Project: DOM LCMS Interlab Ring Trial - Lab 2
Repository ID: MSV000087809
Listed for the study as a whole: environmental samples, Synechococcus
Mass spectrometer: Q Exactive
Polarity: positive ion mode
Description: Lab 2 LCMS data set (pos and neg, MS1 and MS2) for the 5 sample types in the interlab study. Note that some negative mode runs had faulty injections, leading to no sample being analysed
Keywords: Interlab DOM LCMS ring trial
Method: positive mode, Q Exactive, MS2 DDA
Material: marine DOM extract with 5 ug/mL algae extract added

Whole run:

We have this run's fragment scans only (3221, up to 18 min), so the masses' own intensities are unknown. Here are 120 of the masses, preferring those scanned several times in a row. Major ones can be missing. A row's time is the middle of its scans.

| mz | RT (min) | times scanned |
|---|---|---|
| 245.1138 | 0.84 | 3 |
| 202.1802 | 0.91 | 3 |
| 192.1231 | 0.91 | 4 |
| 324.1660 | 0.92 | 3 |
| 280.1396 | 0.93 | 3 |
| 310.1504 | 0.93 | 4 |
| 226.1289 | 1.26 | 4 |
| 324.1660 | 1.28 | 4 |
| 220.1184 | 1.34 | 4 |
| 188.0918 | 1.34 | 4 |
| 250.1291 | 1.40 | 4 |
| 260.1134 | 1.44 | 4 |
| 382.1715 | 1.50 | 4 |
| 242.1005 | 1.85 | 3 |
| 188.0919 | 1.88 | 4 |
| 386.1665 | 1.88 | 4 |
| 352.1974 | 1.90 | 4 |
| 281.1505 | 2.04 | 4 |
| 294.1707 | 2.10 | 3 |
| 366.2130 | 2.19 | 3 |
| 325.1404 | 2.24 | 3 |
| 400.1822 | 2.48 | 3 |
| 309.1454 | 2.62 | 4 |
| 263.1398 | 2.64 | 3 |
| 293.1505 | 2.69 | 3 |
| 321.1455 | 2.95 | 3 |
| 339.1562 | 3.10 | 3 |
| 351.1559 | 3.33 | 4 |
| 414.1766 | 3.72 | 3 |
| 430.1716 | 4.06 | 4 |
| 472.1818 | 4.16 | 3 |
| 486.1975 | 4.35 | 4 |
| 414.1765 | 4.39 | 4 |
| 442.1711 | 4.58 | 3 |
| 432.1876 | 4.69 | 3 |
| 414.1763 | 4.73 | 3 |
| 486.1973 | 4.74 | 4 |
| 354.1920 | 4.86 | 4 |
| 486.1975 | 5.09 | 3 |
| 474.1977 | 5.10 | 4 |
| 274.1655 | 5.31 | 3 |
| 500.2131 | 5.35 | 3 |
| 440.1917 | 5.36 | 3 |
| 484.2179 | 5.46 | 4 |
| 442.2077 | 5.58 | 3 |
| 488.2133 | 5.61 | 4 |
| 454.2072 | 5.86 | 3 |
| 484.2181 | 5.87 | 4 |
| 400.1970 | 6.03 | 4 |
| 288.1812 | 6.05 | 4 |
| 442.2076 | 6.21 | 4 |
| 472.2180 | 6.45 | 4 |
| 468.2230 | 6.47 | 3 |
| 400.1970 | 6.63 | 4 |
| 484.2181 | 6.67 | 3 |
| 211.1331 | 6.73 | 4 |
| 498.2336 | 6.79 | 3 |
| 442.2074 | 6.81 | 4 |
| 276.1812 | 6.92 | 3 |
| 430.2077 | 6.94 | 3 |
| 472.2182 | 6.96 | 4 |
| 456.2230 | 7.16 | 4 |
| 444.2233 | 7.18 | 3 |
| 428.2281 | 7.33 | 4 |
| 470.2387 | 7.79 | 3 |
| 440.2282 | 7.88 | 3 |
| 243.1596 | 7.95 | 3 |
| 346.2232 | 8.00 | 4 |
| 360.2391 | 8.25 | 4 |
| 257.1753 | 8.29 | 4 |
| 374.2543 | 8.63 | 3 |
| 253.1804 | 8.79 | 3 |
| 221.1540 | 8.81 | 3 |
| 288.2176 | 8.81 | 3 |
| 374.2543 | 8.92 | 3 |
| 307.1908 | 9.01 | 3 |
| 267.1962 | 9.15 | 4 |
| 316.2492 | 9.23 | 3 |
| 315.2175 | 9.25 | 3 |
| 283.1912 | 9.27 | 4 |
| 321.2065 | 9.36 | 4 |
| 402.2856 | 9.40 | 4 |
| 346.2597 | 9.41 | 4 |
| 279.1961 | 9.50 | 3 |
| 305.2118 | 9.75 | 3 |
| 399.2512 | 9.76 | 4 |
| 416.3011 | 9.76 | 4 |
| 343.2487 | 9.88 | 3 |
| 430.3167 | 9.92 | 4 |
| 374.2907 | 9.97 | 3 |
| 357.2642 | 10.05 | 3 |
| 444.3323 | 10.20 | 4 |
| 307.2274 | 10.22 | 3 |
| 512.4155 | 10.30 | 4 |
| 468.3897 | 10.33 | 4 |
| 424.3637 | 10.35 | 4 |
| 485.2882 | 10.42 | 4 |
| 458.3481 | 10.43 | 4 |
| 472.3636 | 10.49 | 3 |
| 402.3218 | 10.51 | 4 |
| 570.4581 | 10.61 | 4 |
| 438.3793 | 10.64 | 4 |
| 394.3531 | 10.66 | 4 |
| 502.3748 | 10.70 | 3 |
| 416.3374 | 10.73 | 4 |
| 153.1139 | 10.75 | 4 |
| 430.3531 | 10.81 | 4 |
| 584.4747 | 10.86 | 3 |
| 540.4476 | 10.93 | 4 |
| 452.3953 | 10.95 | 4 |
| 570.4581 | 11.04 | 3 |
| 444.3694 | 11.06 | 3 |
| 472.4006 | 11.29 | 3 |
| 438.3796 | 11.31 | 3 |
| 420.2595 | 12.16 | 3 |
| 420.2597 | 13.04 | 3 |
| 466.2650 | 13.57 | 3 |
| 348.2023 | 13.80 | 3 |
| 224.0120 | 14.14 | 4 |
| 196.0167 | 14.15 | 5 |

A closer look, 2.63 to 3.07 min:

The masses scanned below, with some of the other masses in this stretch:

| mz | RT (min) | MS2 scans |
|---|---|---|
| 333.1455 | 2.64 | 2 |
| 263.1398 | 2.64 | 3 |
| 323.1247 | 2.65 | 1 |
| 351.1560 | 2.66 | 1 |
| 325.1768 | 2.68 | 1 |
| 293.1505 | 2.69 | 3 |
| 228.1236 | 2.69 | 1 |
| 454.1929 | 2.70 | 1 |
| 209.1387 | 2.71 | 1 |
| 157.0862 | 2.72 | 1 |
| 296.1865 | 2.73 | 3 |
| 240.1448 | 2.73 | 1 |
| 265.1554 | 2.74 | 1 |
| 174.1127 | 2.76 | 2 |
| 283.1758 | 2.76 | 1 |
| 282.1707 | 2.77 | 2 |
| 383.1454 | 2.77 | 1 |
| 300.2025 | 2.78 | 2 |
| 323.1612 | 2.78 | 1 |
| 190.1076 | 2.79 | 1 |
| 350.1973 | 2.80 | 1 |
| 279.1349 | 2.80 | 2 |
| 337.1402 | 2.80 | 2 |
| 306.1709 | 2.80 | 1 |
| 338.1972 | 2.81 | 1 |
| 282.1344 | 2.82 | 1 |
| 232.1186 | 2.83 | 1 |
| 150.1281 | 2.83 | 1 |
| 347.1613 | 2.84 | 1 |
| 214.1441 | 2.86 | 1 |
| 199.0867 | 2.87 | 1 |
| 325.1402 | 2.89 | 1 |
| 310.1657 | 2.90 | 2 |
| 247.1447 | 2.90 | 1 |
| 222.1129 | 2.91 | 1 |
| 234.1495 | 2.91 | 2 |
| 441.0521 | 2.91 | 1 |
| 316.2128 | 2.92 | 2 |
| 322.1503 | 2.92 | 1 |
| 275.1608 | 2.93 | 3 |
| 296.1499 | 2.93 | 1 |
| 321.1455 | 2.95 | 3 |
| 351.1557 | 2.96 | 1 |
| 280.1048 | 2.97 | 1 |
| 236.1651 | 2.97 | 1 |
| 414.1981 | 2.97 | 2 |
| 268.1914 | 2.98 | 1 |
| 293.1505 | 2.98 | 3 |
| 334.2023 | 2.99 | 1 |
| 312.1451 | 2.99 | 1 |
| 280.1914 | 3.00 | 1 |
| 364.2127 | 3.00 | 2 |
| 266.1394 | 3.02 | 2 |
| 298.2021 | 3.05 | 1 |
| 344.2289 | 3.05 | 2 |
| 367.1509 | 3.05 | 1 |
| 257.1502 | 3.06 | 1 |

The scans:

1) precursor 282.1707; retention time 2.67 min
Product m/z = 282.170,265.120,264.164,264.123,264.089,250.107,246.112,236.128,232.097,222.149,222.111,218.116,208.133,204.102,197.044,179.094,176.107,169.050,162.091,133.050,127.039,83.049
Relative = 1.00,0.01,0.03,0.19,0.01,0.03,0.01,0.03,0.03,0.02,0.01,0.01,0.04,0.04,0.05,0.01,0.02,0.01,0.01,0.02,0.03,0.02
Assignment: Likely formula C15H23NO4 ([M+H]+, ion C15H24NO4+).

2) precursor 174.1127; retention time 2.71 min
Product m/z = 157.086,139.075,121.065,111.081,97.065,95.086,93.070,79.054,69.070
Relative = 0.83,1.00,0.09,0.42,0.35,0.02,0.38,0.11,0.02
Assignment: Likely formula C8H12O3 ([M+NH4]+, ion C8H16NO3+). (p = 0.93).
Peak formulas, by exact mass:
79.054 = C6H7+
93.070 = C7H9+
97.065 = C6H9O+
111.081 = C7H11O+
121.065 = C8H9O+
139.075 = C8H11O2+
157.086 = C8H13O3+

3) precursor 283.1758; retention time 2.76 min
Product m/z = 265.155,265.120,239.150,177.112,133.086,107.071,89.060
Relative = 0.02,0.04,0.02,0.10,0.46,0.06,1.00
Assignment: C12H26O7, seen as [M+H]+. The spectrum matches Hexaethylene glycol, OCCOCCOCCOCCOCCOCCO (MSI level 2).
Peak formulas, by exact mass:
89.060 = C4H9O2+ from *CCOCCO
133.086 = C6H13O3+ from *CCOCCOCCO
177.112 = C8H17O4+ from *CCOCCOCCOCCO
239.150 = C10H23O6+

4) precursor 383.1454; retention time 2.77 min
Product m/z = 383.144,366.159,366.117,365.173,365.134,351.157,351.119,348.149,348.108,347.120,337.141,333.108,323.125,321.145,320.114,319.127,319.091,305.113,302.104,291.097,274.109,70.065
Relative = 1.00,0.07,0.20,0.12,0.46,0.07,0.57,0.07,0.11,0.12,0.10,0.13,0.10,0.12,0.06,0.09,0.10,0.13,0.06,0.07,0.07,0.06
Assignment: Likely formula C17H22N2O8 ([M+H]+, ion C17H23N2O8+). (p = 0.89).
Peak formulas, by exact mass:
70.065 = C4H8N+
274.109 = C15H16NO4+
291.097 = C14H15N2O5+
305.113 = C15H17N2O5+
319.127 = C13H21NO8+•
320.114 = C16H18NO6+
321.145 = C16H21N2O5+
323.125 = C15H19N2O6+
333.108 = C16H17N2O6+
337.141 = C16H21N2O6+
348.108 = C17H18NO7+
351.119 = C16H19N2O7+
365.134 = C17H21N2O7+
383.144 = precursor

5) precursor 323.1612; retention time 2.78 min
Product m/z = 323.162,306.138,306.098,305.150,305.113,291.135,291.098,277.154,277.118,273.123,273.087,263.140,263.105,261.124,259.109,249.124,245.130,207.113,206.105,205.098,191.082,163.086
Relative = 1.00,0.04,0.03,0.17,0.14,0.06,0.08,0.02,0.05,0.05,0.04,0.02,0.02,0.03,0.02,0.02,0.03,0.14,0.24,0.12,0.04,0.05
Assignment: Ion formula probably C16H23N2O5+. (p = 0.88).
Peak formulas, by exact mass:
163.086 = C9H11N2O+
191.082 = C10H11N2O2+
205.098 = C11H13N2O2+
206.105 = C11H14N2O2+•
207.113 = C11H15N2O2+
249.124 = C13H17N2O3+
259.109 = C14H15N2O3+
261.124 = C14H17N2O3+
263.140 = C14H19N2O3+
273.123 = C15H17N2O3+
277.118 = C14H17N2O4+
277.154 = C15H21N2O3+
291.135 = C15H19N2O4+
305.150 = C16H21N2O4+
323.162 = precursor

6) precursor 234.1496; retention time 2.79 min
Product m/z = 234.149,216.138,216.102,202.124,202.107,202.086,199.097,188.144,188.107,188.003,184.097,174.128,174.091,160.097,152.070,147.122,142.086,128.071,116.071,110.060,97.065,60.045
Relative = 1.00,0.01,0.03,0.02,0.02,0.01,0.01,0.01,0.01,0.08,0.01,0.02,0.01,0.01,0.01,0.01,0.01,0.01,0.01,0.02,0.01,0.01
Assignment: Ion formula probably C14H20NO2+.

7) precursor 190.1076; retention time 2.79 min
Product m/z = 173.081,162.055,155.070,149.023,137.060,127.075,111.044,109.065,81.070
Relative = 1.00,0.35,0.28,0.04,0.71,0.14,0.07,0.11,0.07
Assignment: Likely formula C8H12O4 ([M+NH4]+, ion C8H16NO4+). (p = 0.93).
Peak formulas, by exact mass:
81.070 = C6H9+
109.065 = C7H9O+
111.044 = C6H7O2+
127.075 = C7H11O2+
137.060 = C8H9O2+
155.070 = C8H11O3+
173.081 = C8H13O4+

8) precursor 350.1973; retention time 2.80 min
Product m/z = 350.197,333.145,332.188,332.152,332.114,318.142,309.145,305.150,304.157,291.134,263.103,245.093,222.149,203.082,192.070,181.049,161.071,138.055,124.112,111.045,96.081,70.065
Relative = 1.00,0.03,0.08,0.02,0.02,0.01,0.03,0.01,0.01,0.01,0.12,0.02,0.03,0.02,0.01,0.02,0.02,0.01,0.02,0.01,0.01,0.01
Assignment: By mass alone: 138.055 C7H8NO2+, 124.112 C8H14N+, 111.045 C6H7O2+, 96.081 C6H10N+, 70.065 C4H8N+. Formula: undetermined. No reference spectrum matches.

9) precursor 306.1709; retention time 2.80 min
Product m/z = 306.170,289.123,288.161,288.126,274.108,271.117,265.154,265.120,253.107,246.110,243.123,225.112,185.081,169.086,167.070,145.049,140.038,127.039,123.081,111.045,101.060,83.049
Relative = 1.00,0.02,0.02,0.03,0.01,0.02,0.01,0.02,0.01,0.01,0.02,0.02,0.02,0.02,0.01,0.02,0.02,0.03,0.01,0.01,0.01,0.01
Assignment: Ion formula probably C17H24NO4+. (p = 0.80).
Peak formulas, by exact mass:
83.049 = C5H7O+
101.060 = C5H9O2+
111.045 = C6H7O2+
127.039 = C6H7O3+
145.049 = C6H9O4+
167.070 = C9H11O3+
169.086 = C9H13O3+
185.081 = C9H13O4+
225.112 = C12H17O4+
288.161 = C17H22NO3+
306.170 = precursor

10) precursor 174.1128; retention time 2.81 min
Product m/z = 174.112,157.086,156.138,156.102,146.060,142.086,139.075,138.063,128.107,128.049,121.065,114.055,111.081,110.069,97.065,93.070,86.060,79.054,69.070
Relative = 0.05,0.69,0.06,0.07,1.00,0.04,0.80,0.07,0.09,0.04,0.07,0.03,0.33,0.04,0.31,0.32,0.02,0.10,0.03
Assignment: Likely formula C8H12O3 ([M+NH4]+, ion C8H16NO3+). (p = 0.93).
Peak formulas, by exact mass:
79.054 = C6H7+
93.070 = C7H9+
97.065 = C6H9O+
111.081 = C7H11O+
121.065 = C8H9O+
139.075 = C8H11O2+
156.102 = C8H14NO2+
157.086 = C8H13O3+
174.112 = precursor

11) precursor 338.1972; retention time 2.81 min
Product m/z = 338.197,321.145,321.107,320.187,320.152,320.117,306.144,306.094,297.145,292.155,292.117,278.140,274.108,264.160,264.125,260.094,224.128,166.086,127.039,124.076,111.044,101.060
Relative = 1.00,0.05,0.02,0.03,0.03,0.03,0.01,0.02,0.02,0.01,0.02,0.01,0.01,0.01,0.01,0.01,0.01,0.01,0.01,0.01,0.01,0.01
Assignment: Neutral losses: H2O to 320.187, C2H6O to 292.155. By mass alone: 127.039 C6H7O3+, 124.076 C7H10NO+, 111.044 C6H7O2+, 101.060 C5H9O2+. Formula: undetermined. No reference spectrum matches.

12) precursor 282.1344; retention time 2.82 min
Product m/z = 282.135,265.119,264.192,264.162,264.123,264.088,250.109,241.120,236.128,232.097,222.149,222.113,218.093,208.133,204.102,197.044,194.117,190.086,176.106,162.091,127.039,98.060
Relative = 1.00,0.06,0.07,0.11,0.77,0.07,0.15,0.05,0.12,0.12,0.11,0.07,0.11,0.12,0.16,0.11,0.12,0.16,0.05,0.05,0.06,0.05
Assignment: Likely formula C14H19NO5 ([M+H]+, ion C14H20NO5+). (p = 0.91).
Peak formulas, by exact mass:
98.060 = C5H8NO+
127.039 = C6H7O3+
162.091 = C10H12NO+
190.086 = C11H12NO2+
194.117 = C11H16NO2+
197.044 = C9H9O5+
204.102 = C12H14NO2+
208.133 = C12H18NO2+
222.113 = C12H16NO3+
232.097 = C13H14NO3+
236.128 = C13H18NO3+
264.123 = C14H18NO4+
282.135 = precursor

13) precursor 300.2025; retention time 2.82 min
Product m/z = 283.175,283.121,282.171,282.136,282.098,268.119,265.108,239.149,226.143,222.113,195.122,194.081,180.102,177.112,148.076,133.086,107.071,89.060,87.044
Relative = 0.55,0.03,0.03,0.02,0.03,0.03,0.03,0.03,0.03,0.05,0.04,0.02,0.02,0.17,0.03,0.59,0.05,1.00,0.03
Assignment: Elutes with scan 3, and together they fit one molecule, C12H26O7, as [M+H]+ there and [M+NH4]+ here. Best structure, with high confidence: Hexaethylene glycol, OCCOCCOCCOCCOCCOCCO (C12H26O7, [M+NH4]+). (p = 0.94). Likely class: Organooxygen compounds.
Structure candidates for C12H26O7 [M+NH4]+, most likely first:
Hexaethylene glycol, OCCOCCOCCOCCOCCOCCO (0.94)
other (0.06)
Peak formulas, by exact mass:
89.060 = C4H9O2+ from *CCOCCO
107.071 = C4H11O3+ from *OCCOCCO
133.086 = C6H13O3+ from *CCOCCOCCO
283.175 = C12H27O7+

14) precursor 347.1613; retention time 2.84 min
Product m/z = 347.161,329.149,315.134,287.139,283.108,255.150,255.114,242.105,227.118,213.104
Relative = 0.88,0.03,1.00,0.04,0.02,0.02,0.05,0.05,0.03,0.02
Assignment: [M+H]+ of C18H22N2O5; a weak lead is COc1cc(-c2nc3c(n2O)C(=O)CC(C)(C)C3)cc(OC)c1OC or something close to it. (p = 0.51).
Peak formulas, by exact mass:
287.139 = C16H19N2O3+
315.134 = C17H19N2O4+
347.161 = precursor

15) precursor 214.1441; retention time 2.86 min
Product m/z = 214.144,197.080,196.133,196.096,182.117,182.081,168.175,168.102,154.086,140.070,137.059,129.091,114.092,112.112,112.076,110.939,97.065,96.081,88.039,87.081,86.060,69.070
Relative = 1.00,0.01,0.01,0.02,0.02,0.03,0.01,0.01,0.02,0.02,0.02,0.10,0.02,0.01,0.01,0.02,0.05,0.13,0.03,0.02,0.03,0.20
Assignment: Composition C11H20NO3+; not identified further. (p = 0.99).
Peak formulas, by exact mass:
69.070 = C5H9+
86.060 = C4H8NO+
87.081 = C5H11O+
88.039 = C3H6NO2+
96.081 = C6H10N+
97.065 = C6H9O+
112.076 = C6H10NO+
112.112 = C7H14N+
114.092 = C6H12NO+
129.091 = C7H13O2+
137.059 = C8H9O2+
140.070 = C7H10NO2+
154.086 = C8H12NO2+
168.102 = C9H14NO2+
182.117 = C10H16NO2+
196.133 = C11H18NO2+
214.144 = precursor

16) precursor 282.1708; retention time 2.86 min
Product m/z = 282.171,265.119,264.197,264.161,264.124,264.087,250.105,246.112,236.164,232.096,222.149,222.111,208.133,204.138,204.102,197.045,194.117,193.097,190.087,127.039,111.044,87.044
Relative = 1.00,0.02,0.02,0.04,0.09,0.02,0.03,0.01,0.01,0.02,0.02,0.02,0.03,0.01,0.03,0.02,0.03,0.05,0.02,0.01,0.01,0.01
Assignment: Likely formula C15H23NO4 ([M+H]+, ion C15H24NO4+).

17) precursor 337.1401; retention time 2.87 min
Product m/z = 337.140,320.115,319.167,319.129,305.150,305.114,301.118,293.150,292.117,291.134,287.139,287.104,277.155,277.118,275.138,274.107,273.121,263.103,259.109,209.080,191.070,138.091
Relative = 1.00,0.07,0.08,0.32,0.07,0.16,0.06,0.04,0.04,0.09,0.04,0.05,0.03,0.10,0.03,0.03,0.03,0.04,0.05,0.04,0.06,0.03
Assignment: Ion formula probably C16H21N2O6+. (p = 0.81).
Peak formulas, by exact mass:
138.091 = C8H12NO+
191.070 = C11H11O3+
209.080 = C11H13O4+
259.109 = C14H15N2O3+
263.103 = C13H15N2O4+
273.121 = C12H19NO6+•
274.107 = C15H16NO4+
275.138 = C15H19N2O3+
277.118 = C14H17N2O4+
287.104 = C15H15N2O4+
291.134 = C15H19N2O4+
293.150 = C15H21N2O4+
301.118 = C16H17N2O4+
305.114 = C15H17N2O5+
319.129 = C16H19N2O5+
337.140 = precursor

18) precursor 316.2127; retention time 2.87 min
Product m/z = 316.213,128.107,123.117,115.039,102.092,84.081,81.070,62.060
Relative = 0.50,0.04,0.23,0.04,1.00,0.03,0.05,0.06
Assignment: Likely formula C16H29NO5 ([M+H]+, ion C16H30NO5+). (p = 0.91). Likely class: Fatty Acyls.
Structure candidates for C16H29NO5 [M+H]+, most likely first:
COC(=O)CCC(=O)OCCN1C(C)(C)CC(O)CC1(C)C (0.11)
CC1(C)CC(OC(=O)CCCC(=O)O)CC(C)(C)N1CCO (in silico) (0.03)
COC(=O)CCC(=O)OC1CC(C)(C)N(CCO)C(C)(C)C1 (in silico) (0.03)
other (0.83)
Peak formulas, by exact mass:
62.060 = C2H8NO+
81.070 = C6H9+
102.092 = C5H12NO+
115.039 = C5H7O3+
123.117 = C9H15+
128.107 = C7H14NO+
316.213 = precursor

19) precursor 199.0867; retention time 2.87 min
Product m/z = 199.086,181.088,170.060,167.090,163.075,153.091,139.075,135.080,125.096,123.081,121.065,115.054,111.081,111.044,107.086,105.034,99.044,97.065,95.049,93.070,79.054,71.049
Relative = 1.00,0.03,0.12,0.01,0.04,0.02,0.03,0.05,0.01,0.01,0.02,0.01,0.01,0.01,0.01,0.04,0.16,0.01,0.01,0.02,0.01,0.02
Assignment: Likely formula C12H10N2O ([M+H]+, ion C12H11N2O+).

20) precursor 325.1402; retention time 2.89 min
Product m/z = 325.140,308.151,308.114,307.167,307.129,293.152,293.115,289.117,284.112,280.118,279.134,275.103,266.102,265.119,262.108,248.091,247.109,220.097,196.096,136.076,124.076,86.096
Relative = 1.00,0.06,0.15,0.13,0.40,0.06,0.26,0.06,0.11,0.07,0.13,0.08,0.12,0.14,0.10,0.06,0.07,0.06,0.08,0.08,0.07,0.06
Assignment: Likely formula C15H20N2O6 ([M+H]+, ion C15H21N2O6+). (p = 0.88). Likely class: Carboxylic acids and derivatives. A better scan would help confirm this.
Peak formulas, by exact mass:
86.096 = C5H12N+
124.076 = C7H10NO+
136.076 = C8H10NO+
196.096 = C10H14NO3+
220.097 = C12H14NO3+
247.109 = C13H15N2O3+
248.091 = C13H14NO4+
262.108 = C14H16NO4+
265.119 = C13H17N2O4+
266.102 = C13H16NO5+
275.103 = C14H15N2O4+
279.134 = C14H19N2O4+
280.118 = C14H18NO5+
284.112 = C13H18NO6+
307.129 = C15H19N2O5+
308.114 = C15H18NO6+
325.140 = precursor

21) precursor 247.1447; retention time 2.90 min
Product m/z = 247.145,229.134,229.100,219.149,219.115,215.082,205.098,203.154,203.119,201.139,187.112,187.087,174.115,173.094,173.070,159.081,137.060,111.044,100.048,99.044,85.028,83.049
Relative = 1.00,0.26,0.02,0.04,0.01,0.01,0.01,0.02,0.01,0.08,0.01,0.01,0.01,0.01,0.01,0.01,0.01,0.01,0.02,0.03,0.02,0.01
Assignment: Composition C14H19N2O2+; not identified further. (p = 0.98).
Peak formulas, by exact mass:
83.049 = C5H7O+
85.028 = C4H5O2+
99.044 = C5H7O2+
111.044 = C6H7O2+
201.139 = C13H17N2+
203.154 = C13H19N2+
219.149 = C13H19N2O+
229.134 = C14H17N2O+
247.145 = precursor

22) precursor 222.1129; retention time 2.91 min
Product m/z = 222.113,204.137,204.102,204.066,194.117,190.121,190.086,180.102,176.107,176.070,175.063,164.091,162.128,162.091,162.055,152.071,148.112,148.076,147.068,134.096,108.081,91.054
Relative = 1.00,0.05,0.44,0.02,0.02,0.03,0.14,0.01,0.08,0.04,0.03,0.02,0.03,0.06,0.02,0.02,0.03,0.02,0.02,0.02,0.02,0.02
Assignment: Composition C12H16NO3+; not identified further. (p = 1.00).
Peak formulas, by exact mass:
108.081 = C7H10N+
134.096 = C9H12N+
148.112 = C10H14N+
162.055 = C9H8NO2+
162.091 = C10H12NO+
176.070 = C10H10NO2+
176.107 = C11H14NO+
190.086 = C11H12NO2+
204.102 = C12H14NO2+
222.113 = precursor

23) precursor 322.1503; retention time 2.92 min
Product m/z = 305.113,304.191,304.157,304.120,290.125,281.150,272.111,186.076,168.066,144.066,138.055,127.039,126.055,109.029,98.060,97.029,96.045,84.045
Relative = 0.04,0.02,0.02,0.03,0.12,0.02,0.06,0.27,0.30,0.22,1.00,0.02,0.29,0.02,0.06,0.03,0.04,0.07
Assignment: Likely formula C13H23NO8 ([M+H]+, ion C13H24NO8+). (p = 0.98).
Peak formulas, by exact mass:
84.045 = C4H6NO+
96.045 = C5H6NO+
98.060 = C5H8NO+
126.055 = C6H8NO2+
138.055 = C7H8NO2+
144.066 = C6H10NO3+
168.066 = C8H10NO3+
186.076 = C8H12NO4+

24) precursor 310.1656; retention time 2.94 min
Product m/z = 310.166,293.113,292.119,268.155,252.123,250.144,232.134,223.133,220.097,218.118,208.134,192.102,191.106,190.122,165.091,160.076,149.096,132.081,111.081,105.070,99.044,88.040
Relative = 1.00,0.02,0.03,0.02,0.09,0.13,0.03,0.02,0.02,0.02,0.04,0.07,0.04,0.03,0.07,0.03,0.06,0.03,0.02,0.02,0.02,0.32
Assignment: Composition C16H24NO5+; not identified further. (p = 1.00).
Peak formulas, by exact mass:
88.040 = C3H6NO2+
99.044 = C5H7O2+
105.070 = C8H9+
111.081 = C7H11O+
132.081 = C9H10N+
149.096 = C10H13O+
160.076 = C10H10NO+
165.091 = C10H13O2+
190.122 = C12H16NO+
191.106 = C12H15O2+
192.102 = C11H14NO2+
208.134 = C12H18NO2+
218.118 = C13H16NO2+
220.097 = C12H14NO3+
223.133 = C13H19O3+
232.134 = C14H18NO2+
250.144 = C14H20NO3+
252.123 = C13H18NO4+
268.155 = C14H22NO4+
310.166 = precursor

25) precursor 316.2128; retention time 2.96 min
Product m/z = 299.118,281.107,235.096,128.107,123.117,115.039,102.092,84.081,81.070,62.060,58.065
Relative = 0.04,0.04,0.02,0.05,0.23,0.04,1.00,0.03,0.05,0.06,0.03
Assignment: Formula candidates: C16H30NO5+ 0.68. Top candidate: [M+H]+ of C16H29NO5. Assuming C16H30NO5+: assigned ions: 128.107 C7H14NO+, 123.117 C9H15+, 115.039 C5H7O3+, 102.092 C5H12NO+, 81.070 C6H9+, 62.060 C2H8NO+. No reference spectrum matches.

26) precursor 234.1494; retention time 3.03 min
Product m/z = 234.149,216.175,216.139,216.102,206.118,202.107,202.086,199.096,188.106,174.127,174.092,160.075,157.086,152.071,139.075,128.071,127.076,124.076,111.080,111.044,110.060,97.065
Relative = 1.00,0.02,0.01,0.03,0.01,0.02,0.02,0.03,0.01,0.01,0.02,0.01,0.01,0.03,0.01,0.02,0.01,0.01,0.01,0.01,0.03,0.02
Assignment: Composition C14H20NO2+; not identified further. (p = 0.96).
Peak formulas, by exact mass:
97.065 = C6H9O+
110.060 = C6H8NO+
111.044 = C6H7O2+
111.080 = C7H11O+
124.076 = C7H10NO+
127.076 = C7H11O2+
128.071 = C6H10NO2+
139.075 = C8H11O2+
152.071 = C8H10NO2+
160.075 = C10H10NO+
174.092 = C11H12NO+
188.106 = C12H14NO+
206.118 = C12H16NO2+
216.139 = C14H18NO+
234.149 = precursor

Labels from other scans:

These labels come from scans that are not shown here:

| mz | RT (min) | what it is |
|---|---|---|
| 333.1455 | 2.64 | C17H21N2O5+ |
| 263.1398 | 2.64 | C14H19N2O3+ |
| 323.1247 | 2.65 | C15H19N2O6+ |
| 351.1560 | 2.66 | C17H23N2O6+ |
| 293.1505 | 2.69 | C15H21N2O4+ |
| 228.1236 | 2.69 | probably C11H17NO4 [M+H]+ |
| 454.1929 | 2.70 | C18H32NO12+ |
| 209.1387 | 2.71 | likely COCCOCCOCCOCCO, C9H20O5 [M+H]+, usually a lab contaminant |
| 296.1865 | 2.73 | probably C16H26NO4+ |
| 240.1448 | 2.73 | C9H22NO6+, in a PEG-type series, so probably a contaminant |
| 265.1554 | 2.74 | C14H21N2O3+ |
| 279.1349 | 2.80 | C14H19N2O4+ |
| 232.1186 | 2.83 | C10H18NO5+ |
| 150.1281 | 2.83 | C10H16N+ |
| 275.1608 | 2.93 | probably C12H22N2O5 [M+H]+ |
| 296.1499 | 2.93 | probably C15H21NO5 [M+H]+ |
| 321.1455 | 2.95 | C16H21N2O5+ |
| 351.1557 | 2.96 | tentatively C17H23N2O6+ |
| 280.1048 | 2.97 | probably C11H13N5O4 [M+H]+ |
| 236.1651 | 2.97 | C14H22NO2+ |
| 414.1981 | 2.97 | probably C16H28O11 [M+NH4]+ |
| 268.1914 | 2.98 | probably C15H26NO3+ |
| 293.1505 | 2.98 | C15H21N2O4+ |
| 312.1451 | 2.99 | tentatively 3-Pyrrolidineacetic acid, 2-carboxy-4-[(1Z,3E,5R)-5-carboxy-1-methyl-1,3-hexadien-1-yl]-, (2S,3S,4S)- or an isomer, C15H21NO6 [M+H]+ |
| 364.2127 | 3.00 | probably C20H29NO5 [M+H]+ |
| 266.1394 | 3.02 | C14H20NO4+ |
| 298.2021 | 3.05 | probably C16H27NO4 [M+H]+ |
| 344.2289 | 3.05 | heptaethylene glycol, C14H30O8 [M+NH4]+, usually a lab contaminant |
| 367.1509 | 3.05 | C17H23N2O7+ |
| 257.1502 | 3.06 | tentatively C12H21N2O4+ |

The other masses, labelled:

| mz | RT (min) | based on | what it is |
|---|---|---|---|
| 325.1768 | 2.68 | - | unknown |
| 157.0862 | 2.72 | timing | probably [M+H]+ of the molecule that gives 174.1127 (C8H12O3) |
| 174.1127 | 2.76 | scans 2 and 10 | probably C8H12O3 [M+NH4]+ |
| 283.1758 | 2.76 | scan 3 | putatively Hexaethylene glycol, C12H26O7 [M+H]+, usually a lab contaminant |
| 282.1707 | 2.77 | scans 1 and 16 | probably C15H23NO4 [M+H]+ |
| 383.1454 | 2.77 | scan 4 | probably C17H22N2O8 [M+H]+ |
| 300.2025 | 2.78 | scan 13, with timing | probably [M+NH4]+ of the molecule that gives 283.1758 (putatively Hexaethylene glycol), usually a lab contaminant |
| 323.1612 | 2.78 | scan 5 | tentatively C16H23N2O5+ |
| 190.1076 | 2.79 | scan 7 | probably C8H12O4 [M+NH4]+ |
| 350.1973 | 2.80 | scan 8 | unknown |
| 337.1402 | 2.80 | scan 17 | tentatively C16H21N2O6+ |
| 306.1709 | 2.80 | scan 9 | tentatively C17H24NO4+ |
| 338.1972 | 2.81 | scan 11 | unknown |
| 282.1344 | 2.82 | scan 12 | probably C14H19NO5 [M+H]+ |
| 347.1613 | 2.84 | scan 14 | tentatively COc1cc(-c2nc3c(n2O)C(=O)CC(C)(C)C3)cc(OC)c1OC or an isomer, C18H22N2O5 [M+H]+ |
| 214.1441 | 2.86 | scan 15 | C11H20NO3+ |
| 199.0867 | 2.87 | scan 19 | probably C12H10N2O [M+H]+ |
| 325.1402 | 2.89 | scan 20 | probably C15H20N2O6 [M+H]+ |
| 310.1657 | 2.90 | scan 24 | C16H24NO5+ |
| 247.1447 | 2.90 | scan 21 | C14H19N2O2+ |
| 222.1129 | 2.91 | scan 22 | C12H16NO3+ |
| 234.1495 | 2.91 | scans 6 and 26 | tentatively C14H20NO2+ |
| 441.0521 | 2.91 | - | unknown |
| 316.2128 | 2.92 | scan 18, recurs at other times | probably C16H29NO5 [M+H]+ (perhaps background, or a peak's tail) |
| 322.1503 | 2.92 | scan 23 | probably C13H23NO8 [M+H]+ |
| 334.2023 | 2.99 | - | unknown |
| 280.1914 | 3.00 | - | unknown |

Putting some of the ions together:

- At 2.76 min, 2 masses probably come from one molecule, C8H12O3: 174.1127 [M+NH4]+ and 157.0862 [M+H]+.
- At 2.76 min, 2 masses probably come from one molecule, putatively Hexaethylene glycol (C12H26O7), usually a lab contaminant: 283.1758 [M+H]+ and 300.2025 [M+NH4]+.